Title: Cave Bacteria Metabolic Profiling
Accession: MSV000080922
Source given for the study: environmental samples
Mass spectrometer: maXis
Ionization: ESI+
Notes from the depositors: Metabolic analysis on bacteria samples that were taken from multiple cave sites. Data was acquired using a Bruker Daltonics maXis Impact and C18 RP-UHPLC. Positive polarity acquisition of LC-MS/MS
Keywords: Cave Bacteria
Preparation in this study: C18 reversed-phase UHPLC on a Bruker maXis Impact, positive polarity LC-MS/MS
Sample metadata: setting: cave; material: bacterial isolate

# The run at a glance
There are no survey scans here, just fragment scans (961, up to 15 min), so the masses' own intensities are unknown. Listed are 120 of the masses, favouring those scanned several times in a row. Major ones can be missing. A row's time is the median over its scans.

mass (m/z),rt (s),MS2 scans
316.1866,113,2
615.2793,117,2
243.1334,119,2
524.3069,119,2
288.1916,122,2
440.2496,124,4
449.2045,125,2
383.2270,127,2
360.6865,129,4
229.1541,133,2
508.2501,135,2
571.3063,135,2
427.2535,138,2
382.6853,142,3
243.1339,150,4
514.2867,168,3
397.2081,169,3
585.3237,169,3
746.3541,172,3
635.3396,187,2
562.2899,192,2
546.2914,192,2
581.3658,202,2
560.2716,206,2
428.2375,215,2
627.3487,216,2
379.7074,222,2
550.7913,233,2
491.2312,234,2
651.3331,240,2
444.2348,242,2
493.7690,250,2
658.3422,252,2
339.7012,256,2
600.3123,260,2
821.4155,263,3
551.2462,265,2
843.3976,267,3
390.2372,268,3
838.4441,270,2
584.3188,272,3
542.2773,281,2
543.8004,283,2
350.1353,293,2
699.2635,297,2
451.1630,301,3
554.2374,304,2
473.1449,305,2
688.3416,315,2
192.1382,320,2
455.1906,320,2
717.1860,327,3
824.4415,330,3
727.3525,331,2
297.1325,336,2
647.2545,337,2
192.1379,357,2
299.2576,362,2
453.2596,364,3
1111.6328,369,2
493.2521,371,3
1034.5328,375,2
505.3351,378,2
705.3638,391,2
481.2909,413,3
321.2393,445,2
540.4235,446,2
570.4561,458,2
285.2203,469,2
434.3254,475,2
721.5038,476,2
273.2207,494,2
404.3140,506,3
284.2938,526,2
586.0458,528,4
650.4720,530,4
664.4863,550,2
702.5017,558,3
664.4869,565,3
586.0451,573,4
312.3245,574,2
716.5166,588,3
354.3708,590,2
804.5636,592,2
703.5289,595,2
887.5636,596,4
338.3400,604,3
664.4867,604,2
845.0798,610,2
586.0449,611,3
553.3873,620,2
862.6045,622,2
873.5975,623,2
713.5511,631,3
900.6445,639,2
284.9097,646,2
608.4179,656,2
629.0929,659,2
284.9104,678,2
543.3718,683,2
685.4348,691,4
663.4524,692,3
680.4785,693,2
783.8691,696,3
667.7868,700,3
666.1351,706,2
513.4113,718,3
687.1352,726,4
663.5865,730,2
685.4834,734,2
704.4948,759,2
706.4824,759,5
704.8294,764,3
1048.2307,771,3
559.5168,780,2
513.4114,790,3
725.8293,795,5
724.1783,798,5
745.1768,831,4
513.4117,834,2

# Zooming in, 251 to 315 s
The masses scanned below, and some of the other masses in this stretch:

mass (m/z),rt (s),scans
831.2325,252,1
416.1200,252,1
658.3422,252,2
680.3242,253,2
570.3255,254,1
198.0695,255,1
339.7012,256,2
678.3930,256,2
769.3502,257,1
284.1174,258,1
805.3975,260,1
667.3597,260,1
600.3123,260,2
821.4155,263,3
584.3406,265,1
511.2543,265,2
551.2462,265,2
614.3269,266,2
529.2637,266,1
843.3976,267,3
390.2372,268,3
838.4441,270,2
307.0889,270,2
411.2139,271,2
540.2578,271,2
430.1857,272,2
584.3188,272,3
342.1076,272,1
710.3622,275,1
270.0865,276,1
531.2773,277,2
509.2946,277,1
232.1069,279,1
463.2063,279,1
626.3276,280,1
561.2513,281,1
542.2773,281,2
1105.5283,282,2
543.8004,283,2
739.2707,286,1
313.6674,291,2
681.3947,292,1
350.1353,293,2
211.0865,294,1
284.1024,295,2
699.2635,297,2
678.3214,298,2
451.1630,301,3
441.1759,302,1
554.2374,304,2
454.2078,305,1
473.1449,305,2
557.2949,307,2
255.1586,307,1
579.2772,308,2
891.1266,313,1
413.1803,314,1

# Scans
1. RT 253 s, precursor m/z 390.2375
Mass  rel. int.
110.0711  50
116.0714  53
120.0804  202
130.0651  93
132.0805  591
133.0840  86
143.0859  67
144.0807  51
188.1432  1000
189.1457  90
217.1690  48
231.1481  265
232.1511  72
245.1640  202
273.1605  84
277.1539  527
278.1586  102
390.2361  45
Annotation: Ion formula probably C21H32N3O4+.
Annotated peaks: 390.2361 precursor | 277.1539 C15H21N2O3+ | 273.1605 C16H21N2O2+ | 245.1640 C15H21N2O+ | 231.1481 C14H19N2O+ | 217.1690 C14H21N2+ | 188.1432 C13H18N+ | 144.0807 C10H10N+ | 143.0859 C11H11+ | 132.0805 C9H10N+ | 130.0651 C9H8N+ | 120.0804 C8H10N+ | 116.0714 C5H10NO2+ | 110.0711 C5H8N3+

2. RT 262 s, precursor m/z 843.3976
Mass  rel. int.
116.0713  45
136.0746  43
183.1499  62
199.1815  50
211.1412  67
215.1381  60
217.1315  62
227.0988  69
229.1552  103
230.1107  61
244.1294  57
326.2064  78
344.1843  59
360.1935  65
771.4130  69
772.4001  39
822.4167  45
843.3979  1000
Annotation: Ion formula probably C41H56N8NaO10+. Another ion of the same compound would help confirm this.
Annotated peaks: 843.3979 precursor | 199.1815 C11H23N2O+ | 183.1499 C10H19N2O+ | 116.0713 C5H10NO2+

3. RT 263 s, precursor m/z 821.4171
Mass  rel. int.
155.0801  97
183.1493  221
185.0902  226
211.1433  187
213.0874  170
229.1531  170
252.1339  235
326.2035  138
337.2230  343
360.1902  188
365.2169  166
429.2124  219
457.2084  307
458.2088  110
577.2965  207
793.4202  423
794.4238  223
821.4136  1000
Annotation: Likely formula C41H56N8O10 ([M+H]+, ion C41H57N8O10+).
Annotated peaks: 821.4136 precursor | 793.4202 C40H57N8O9+ (loss of CO) | 326.2035 C11H28N5O6+ | 252.1339 C12H18N3O3+ | 183.1493 C10H19N2O+

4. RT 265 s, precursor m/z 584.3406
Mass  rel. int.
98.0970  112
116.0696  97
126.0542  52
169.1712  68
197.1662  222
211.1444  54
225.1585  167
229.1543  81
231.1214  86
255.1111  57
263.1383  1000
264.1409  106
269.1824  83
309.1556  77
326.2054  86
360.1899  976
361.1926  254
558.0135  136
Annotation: Likely formula C31H45N5O6 ([M+H]+, ion C31H46N5O6+).
Annotated peaks: 309.1556 C14H21N4O4+ | 269.1824 C9H25N4O5+ | 263.1383 C14H19N2O3+ | 229.1543 C11H21N2O3+ | 225.1585 C12H21N2O2+ | 211.1444 C11H19N2O2+ | 197.1662 C11H21N2O+ | 169.1712 C10H21N2+ | 126.0542 C6H8NO2+ | 116.0696 C5H10NO2+ | 98.0970 C6H12N+

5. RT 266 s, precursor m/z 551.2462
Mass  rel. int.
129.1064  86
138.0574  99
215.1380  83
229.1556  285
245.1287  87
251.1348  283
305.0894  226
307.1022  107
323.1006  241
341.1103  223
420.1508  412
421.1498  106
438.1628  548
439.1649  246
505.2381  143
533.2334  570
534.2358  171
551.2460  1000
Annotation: Likely formula C27H36N4O7 ([M+Na]+, ion C27H36N4NaO7+). A better scan would help confirm this.
Annotated peaks: 551.2460 precursor | 533.2334 C27H34N4NaO6+ (loss of H2O) | 505.2381 C26H34N4NaO5+ (loss of CH2O2) | 420.1508 C21H23N3NaO5+

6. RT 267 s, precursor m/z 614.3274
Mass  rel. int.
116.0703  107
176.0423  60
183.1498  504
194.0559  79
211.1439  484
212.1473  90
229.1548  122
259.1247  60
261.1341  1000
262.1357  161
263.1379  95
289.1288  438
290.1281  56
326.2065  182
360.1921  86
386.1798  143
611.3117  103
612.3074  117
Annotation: Ion formula probably C30H44N7O7+.
Annotated peaks: 229.1548 C11H21N2O3+ | 211.1439 C11H19N2O2+ | 194.0559 C8H8N3O3+ | 183.1498 C10H19N2O+ | 116.0703 C5H10NO2+

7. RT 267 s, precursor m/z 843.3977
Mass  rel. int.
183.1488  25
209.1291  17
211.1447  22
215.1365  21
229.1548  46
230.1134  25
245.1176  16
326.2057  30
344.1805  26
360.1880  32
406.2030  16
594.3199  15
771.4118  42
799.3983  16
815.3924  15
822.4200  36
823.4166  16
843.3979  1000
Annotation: Elutes with scan 3, and together they fit one molecule, C41H56N8O10, as [M+H]+ there and [M+Na]+ here. The ion is then C41H56N8NaO10+.

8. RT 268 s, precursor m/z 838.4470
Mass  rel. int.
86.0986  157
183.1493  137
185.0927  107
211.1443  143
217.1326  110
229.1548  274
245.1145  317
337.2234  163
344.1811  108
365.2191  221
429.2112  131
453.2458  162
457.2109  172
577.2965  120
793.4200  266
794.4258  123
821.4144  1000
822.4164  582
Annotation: Ion formula probably C41H60N9O10+. Another ion of the same compound would help confirm this.
Annotated peaks: 822.4164 C40H56N9O10+ (loss of CH4) | 821.4144 C41H57N8O10+ (loss of NH3) | 793.4200 C40H57N8O9+ (loss of CH3NO) | 229.1548 C11H21N2O3+ | 217.1326 C13H17N2O+ | 211.1443 C11H19N2O2+ | 185.0927 C8H13N2O3+ | 183.1493 C10H19N2O+

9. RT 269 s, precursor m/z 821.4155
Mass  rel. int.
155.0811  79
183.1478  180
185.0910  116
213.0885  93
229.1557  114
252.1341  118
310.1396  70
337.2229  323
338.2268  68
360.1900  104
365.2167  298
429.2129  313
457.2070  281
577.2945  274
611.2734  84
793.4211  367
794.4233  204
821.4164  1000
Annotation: Likely formula C41H56N8O10 ([M+H]+, ion C41H57N8O10+).
Annotated peaks: 821.4164 precursor | 793.4211 C40H57N8O9+ (loss of CO) | 252.1341 C12H18N3O3+ | 229.1557 C11H21N2O3+ | 155.0811 C7H11N2O2+

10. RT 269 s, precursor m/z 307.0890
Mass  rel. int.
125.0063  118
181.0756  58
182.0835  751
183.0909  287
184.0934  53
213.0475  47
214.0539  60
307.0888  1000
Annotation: Ion formula probably C18H15N2OS+.
Annotated peaks: 307.0888 precursor | 213.0475 C12H9N2S+ (loss of C6H6O) | 183.0909 C12H11N2+ | 181.0756 C12H9N2+ | 125.0063 C6H5OS+

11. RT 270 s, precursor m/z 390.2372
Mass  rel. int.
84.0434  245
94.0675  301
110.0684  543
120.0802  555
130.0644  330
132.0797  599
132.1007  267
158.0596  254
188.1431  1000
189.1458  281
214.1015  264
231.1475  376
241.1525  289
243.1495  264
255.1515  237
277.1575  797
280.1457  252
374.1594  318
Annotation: Ion formula probably C21H32N3O4+. A better scan would help confirm this.
Annotated peaks: 255.1515 C16H19N2O+ | 243.1495 C15H19N2O+ | 241.1525 C12H21N2O3+ | 231.1475 C14H19N2O+ | 188.1431 C13H18N+ | 158.0596 C10H8NO+ | 132.1007 C6H14NO2+ | 132.0797 C9H10N+ | 130.0644 C9H8N+ | 120.0802 C8H10N+ | 84.0434 C4H6NO+

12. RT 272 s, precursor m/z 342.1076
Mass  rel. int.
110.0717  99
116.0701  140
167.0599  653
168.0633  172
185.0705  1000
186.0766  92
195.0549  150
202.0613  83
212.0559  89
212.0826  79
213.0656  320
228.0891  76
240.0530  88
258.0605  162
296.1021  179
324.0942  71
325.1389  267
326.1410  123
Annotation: Likely formula C17H15N3O5 ([M+H]+, ion C17H16N3O5+). Likely class: Carboxylic acids and derivatives.
Annotated peaks: 324.0942 C17H14N3O4+ (loss of H2O) | 296.1021 C16H14N3O3+ (loss of CH2O2) | 213.0656 C12H9N2O2+ | 212.0826 C12H10N3O+ | 212.0559 C9H10NO5+ | 202.0613 C10H8N3O2+ | 195.0549 C12H7N2O+ | 185.0705 C11H9N2O+ | 167.0599 C11H7N2+ | 116.0701 C5H10NO2+ | 110.0717 C5H8N3+
Chance of each structure for C17H15N3O5 [M+H]+: O=C(O)CCC(NC(=O)c1cc2c(cn1)[nH]c1ccccc12)C(=O)O (in silico): 9% | O=C(O)CCC(NC(=O)c1nccc2c1[nH]c1ccccc12)C(=O)O (in silico): 4% | none of these: 87%

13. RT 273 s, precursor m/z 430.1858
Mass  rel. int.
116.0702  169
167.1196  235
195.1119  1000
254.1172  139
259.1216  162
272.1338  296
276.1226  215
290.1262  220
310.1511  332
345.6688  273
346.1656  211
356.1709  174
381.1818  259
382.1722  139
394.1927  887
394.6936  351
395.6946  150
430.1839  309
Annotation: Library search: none. No formula scored well. Low-mass fragments fit 167.1196 C9H15N2O+, 116.0702 C5H10NO2+.

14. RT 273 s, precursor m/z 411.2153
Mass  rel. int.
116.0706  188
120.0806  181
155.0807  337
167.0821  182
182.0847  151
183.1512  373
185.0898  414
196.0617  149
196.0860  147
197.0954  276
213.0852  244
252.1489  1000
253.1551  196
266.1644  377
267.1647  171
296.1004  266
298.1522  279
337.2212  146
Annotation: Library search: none. No formula scored well. Low-mass fragments fit 116.0706 C5H10NO2+.

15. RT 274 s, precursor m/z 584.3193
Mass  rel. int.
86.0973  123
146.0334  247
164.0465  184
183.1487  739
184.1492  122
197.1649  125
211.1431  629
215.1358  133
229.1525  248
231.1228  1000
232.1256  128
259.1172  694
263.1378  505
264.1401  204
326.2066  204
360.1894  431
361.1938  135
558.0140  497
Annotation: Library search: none. No formula scored well. Low-mass fragments fit 86.0973 C5H12N+.

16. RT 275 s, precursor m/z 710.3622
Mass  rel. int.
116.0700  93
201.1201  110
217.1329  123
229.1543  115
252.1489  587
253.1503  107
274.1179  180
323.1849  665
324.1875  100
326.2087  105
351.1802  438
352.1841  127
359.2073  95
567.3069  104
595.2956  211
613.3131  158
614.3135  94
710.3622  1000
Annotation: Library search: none. No formula scored well. Low-mass fragments fit 116.0700 C5H10NO2+.

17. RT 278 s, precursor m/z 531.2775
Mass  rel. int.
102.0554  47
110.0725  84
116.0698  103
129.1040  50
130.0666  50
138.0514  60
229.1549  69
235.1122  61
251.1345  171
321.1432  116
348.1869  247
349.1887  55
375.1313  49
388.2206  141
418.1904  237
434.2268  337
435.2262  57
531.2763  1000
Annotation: Likely formula C25H40N4O7 ([M+Na]+, ion C25H40N4NaO7+). A better scan would help confirm this.
Annotated peaks: 531.2763 precursor | 375.1313 C15H20N4NaO6+ | 235.1122 C17H15O+ | 130.0666 C9H8N+ | 129.1040 C6H13N2O+ | 116.0698 C5H10NO2+ | 102.0554 C4H8NO2+

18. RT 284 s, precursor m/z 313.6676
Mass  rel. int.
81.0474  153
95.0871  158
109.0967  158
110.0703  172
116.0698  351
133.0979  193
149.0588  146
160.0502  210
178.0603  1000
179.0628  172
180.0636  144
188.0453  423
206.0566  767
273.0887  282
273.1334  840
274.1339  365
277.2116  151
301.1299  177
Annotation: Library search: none. No formula scored well. Low-mass fragments fit 95.0871 C7H11+.

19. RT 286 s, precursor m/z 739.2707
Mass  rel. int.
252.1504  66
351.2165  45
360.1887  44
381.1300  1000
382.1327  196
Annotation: The ion is C40H44NaO12+.

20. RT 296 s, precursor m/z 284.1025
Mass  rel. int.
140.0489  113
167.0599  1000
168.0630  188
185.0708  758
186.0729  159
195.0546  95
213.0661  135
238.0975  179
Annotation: [M+H]+ of C15H13N3O3; best candidate, uncertain: 2-(9H-pyrido[3,4-b]indole-3-carbonylamino)propanoic acid, CC(NC(=O)c1cc2c(cn1)[nH]c1ccccc12)C(=O)O.
Annotated peaks: 238.0975 C14H12N3O+ (loss of CH2O2) | 213.0661 C12H9N2O2+ (loss of C3H5NO) | 195.0546 C12H7N2O+ (loss of C3H7NO2) | 185.0708 C11H9N2O+ (loss of C4H5NO2) | 167.0599 C11H7N2+ | 140.0489 C10H6N+
Chance of each structure for C15H13N3O3 [M+H]+: 2-(9H-pyrido[3,4-b]indole-3-carbonylamino)propanoic acid, CC(NC(=O)c1cc2c(cn1)[nH]c1ccccc12)C(=O)O: 51% | CC(NC(=O)c1nccc2c1[nH]c1ccccc12)C(=O)O (in silico): 8% | none of these: 41%

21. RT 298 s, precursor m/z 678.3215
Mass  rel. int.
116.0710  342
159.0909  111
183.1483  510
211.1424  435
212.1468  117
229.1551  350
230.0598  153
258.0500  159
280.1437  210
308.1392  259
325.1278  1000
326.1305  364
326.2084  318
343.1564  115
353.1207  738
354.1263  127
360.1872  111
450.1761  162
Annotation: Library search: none. No formula scored well. Low-mass fragments fit 116.0710 C5H10NO2+.

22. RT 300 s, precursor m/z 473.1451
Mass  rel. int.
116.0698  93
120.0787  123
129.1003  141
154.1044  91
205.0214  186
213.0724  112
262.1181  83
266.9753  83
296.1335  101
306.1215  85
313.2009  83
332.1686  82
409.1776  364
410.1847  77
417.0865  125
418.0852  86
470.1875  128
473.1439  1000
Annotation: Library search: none. No formula scored well. Neutral losses: C4H8 to 417.0865. Low-mass fragments fit 116.0698 C5H10NO2+.

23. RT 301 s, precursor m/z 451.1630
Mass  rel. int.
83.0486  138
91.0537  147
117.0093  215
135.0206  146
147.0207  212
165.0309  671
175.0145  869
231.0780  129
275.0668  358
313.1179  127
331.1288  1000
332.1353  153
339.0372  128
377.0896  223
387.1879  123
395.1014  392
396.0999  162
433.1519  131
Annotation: Ion formula probably C19H33O8P2+.
Annotated peaks: 433.1519 C19H31O7P2+ (loss of H2O) | 395.1014 C15H25O8P2+ (loss of C4H8) | 377.0896 C15H23O7P2+ (loss of C4H10O) | 339.0372 C11H17O8P2+ | 313.1179 C15H22O5P+ | 175.0145 C6H8O4P+ | 165.0309 C5H10O4P+ | 147.0207 C5H8O3P+ | 135.0206 C4H8O3P+ | 91.0537 C7H7+ | 83.0486 C5H7O+

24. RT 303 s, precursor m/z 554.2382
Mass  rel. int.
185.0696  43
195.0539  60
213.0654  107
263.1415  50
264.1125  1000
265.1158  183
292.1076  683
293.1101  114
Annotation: Ion formula probably C31H32N5O5+.
Annotated peaks: 292.1076 C17H14N3O2+ | 264.1125 C16H14N3O+ | 213.0654 C12H9N2O2+

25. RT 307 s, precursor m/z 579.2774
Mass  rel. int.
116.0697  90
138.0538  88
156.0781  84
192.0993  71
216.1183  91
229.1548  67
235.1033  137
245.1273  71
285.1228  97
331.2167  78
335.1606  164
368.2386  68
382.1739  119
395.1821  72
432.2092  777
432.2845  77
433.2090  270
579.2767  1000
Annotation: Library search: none. No formula scored well. Low-mass fragments fit 116.0697 C5H10NO2+.

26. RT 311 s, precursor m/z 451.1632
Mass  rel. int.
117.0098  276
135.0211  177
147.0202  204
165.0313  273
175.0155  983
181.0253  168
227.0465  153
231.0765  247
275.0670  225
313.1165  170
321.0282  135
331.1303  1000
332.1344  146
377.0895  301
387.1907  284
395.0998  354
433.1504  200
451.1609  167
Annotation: Ion formula probably C19H33O8P2+.
Annotated peaks: 451.1609 precursor | 433.1504 C19H31O7P2+ (loss of H2O) | 395.0998 C15H25O8P2+ (loss of C4H8) | 377.0895 C15H23O7P2+ (loss of C4H10O) | 321.0282 C11H15O7P2+ | 313.1165 C15H22O5P+ | 231.0765 C10H16O4P+ | 181.0253 C5H10O5P+ | 175.0155 C6H8O4P+ | 165.0313 C5H10O4P+ | 147.0202 C5H8O3P+

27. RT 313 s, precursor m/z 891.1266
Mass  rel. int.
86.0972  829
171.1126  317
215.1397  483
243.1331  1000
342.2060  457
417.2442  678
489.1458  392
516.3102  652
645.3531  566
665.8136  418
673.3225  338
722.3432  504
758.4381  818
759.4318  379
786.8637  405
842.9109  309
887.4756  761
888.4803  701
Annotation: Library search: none. No formula scored well. Low-mass fragments fit 86.0972 C5H12N+. Possible markers: 86.0972 (leucine or isoleucine immonium).

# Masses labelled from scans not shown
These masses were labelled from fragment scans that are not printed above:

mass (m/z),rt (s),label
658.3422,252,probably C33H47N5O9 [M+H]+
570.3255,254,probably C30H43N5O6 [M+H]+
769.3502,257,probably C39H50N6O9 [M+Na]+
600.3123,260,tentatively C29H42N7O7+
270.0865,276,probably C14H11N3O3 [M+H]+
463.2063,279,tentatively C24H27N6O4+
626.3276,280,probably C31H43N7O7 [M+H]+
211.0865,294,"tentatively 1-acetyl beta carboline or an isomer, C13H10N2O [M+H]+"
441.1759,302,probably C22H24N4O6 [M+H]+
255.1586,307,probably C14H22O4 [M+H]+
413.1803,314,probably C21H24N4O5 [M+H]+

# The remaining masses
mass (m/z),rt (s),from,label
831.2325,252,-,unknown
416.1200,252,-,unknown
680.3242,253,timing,probably [M+Na]+ of the molecule that gives 658.3422 (C33H47N5O9)
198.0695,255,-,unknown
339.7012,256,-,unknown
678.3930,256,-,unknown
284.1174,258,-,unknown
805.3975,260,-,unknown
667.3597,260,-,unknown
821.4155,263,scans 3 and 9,probably C41H56N8O10 [M+H]+
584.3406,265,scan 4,probably C31H45N5O6 [M+H]+
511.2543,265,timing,probably [M+H-H2O]+ of the molecule that gives 551.2462 (C27H36N4O7)
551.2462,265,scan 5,probably C27H36N4O7 [M+Na]+
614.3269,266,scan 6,tentatively C30H44N7O7+
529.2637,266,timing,probably [M+H]+ of the molecule that gives 551.2462 (C27H36N4O7)
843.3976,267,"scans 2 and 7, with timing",probably [M+Na]+ of the molecule that gives 821.4155 (C41H56N8O10)
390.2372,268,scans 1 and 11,tentatively C21H32N3O4+
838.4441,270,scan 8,tentatively C41H60N9O10+
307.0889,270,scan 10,tentatively C18H15N2OS+
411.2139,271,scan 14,unknown
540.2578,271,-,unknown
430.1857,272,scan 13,unknown
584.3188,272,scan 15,unknown
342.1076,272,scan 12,probably C17H15N3O5 [M+H]+
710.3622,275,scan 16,unknown
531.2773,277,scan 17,probably C25H40N4O7 [M+Na]+
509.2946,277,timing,probably [M+H]+ of the molecule that gives 531.2773 (C25H40N4O7)
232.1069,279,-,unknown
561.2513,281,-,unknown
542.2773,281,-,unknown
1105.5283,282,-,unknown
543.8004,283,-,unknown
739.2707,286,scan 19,C40H44NaO12+
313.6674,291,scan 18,unknown
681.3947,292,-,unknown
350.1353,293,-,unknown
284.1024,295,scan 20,"tentatively 2-(9H-pyrido[3,4-b]indole-3-carbonylamino)propanoic acid, C15H13N3O3 [M+H]+"
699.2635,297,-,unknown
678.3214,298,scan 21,unknown
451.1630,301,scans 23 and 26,tentatively C19H33O8P2+
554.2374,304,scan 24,tentatively C31H32N5O5+
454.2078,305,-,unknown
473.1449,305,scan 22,unknown
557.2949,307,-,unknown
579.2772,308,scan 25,unknown
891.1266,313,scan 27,unknown

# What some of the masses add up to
- At 252 s, 2 masses probably come from one molecule, C33H47N5O9: 658.3422 [M+H]+ and 680.3242 [M+Na]+.
- At 263 s, 2 masses probably come from one molecule, C41H56N8O10: 821.4155 [M+H]+ and 843.3976 [M+Na]+.
- At 265 s, 3 masses probably come from one molecule, C27H36N4O7: 551.2462 [M+Na]+, 529.2637 [M+H]+ and 511.2543 [M+H-H2O]+.
- At 277 s, 2 masses probably come from one molecule, C25H40N4O7: 531.2773 [M+Na]+ and 509.2946 [M+H]+.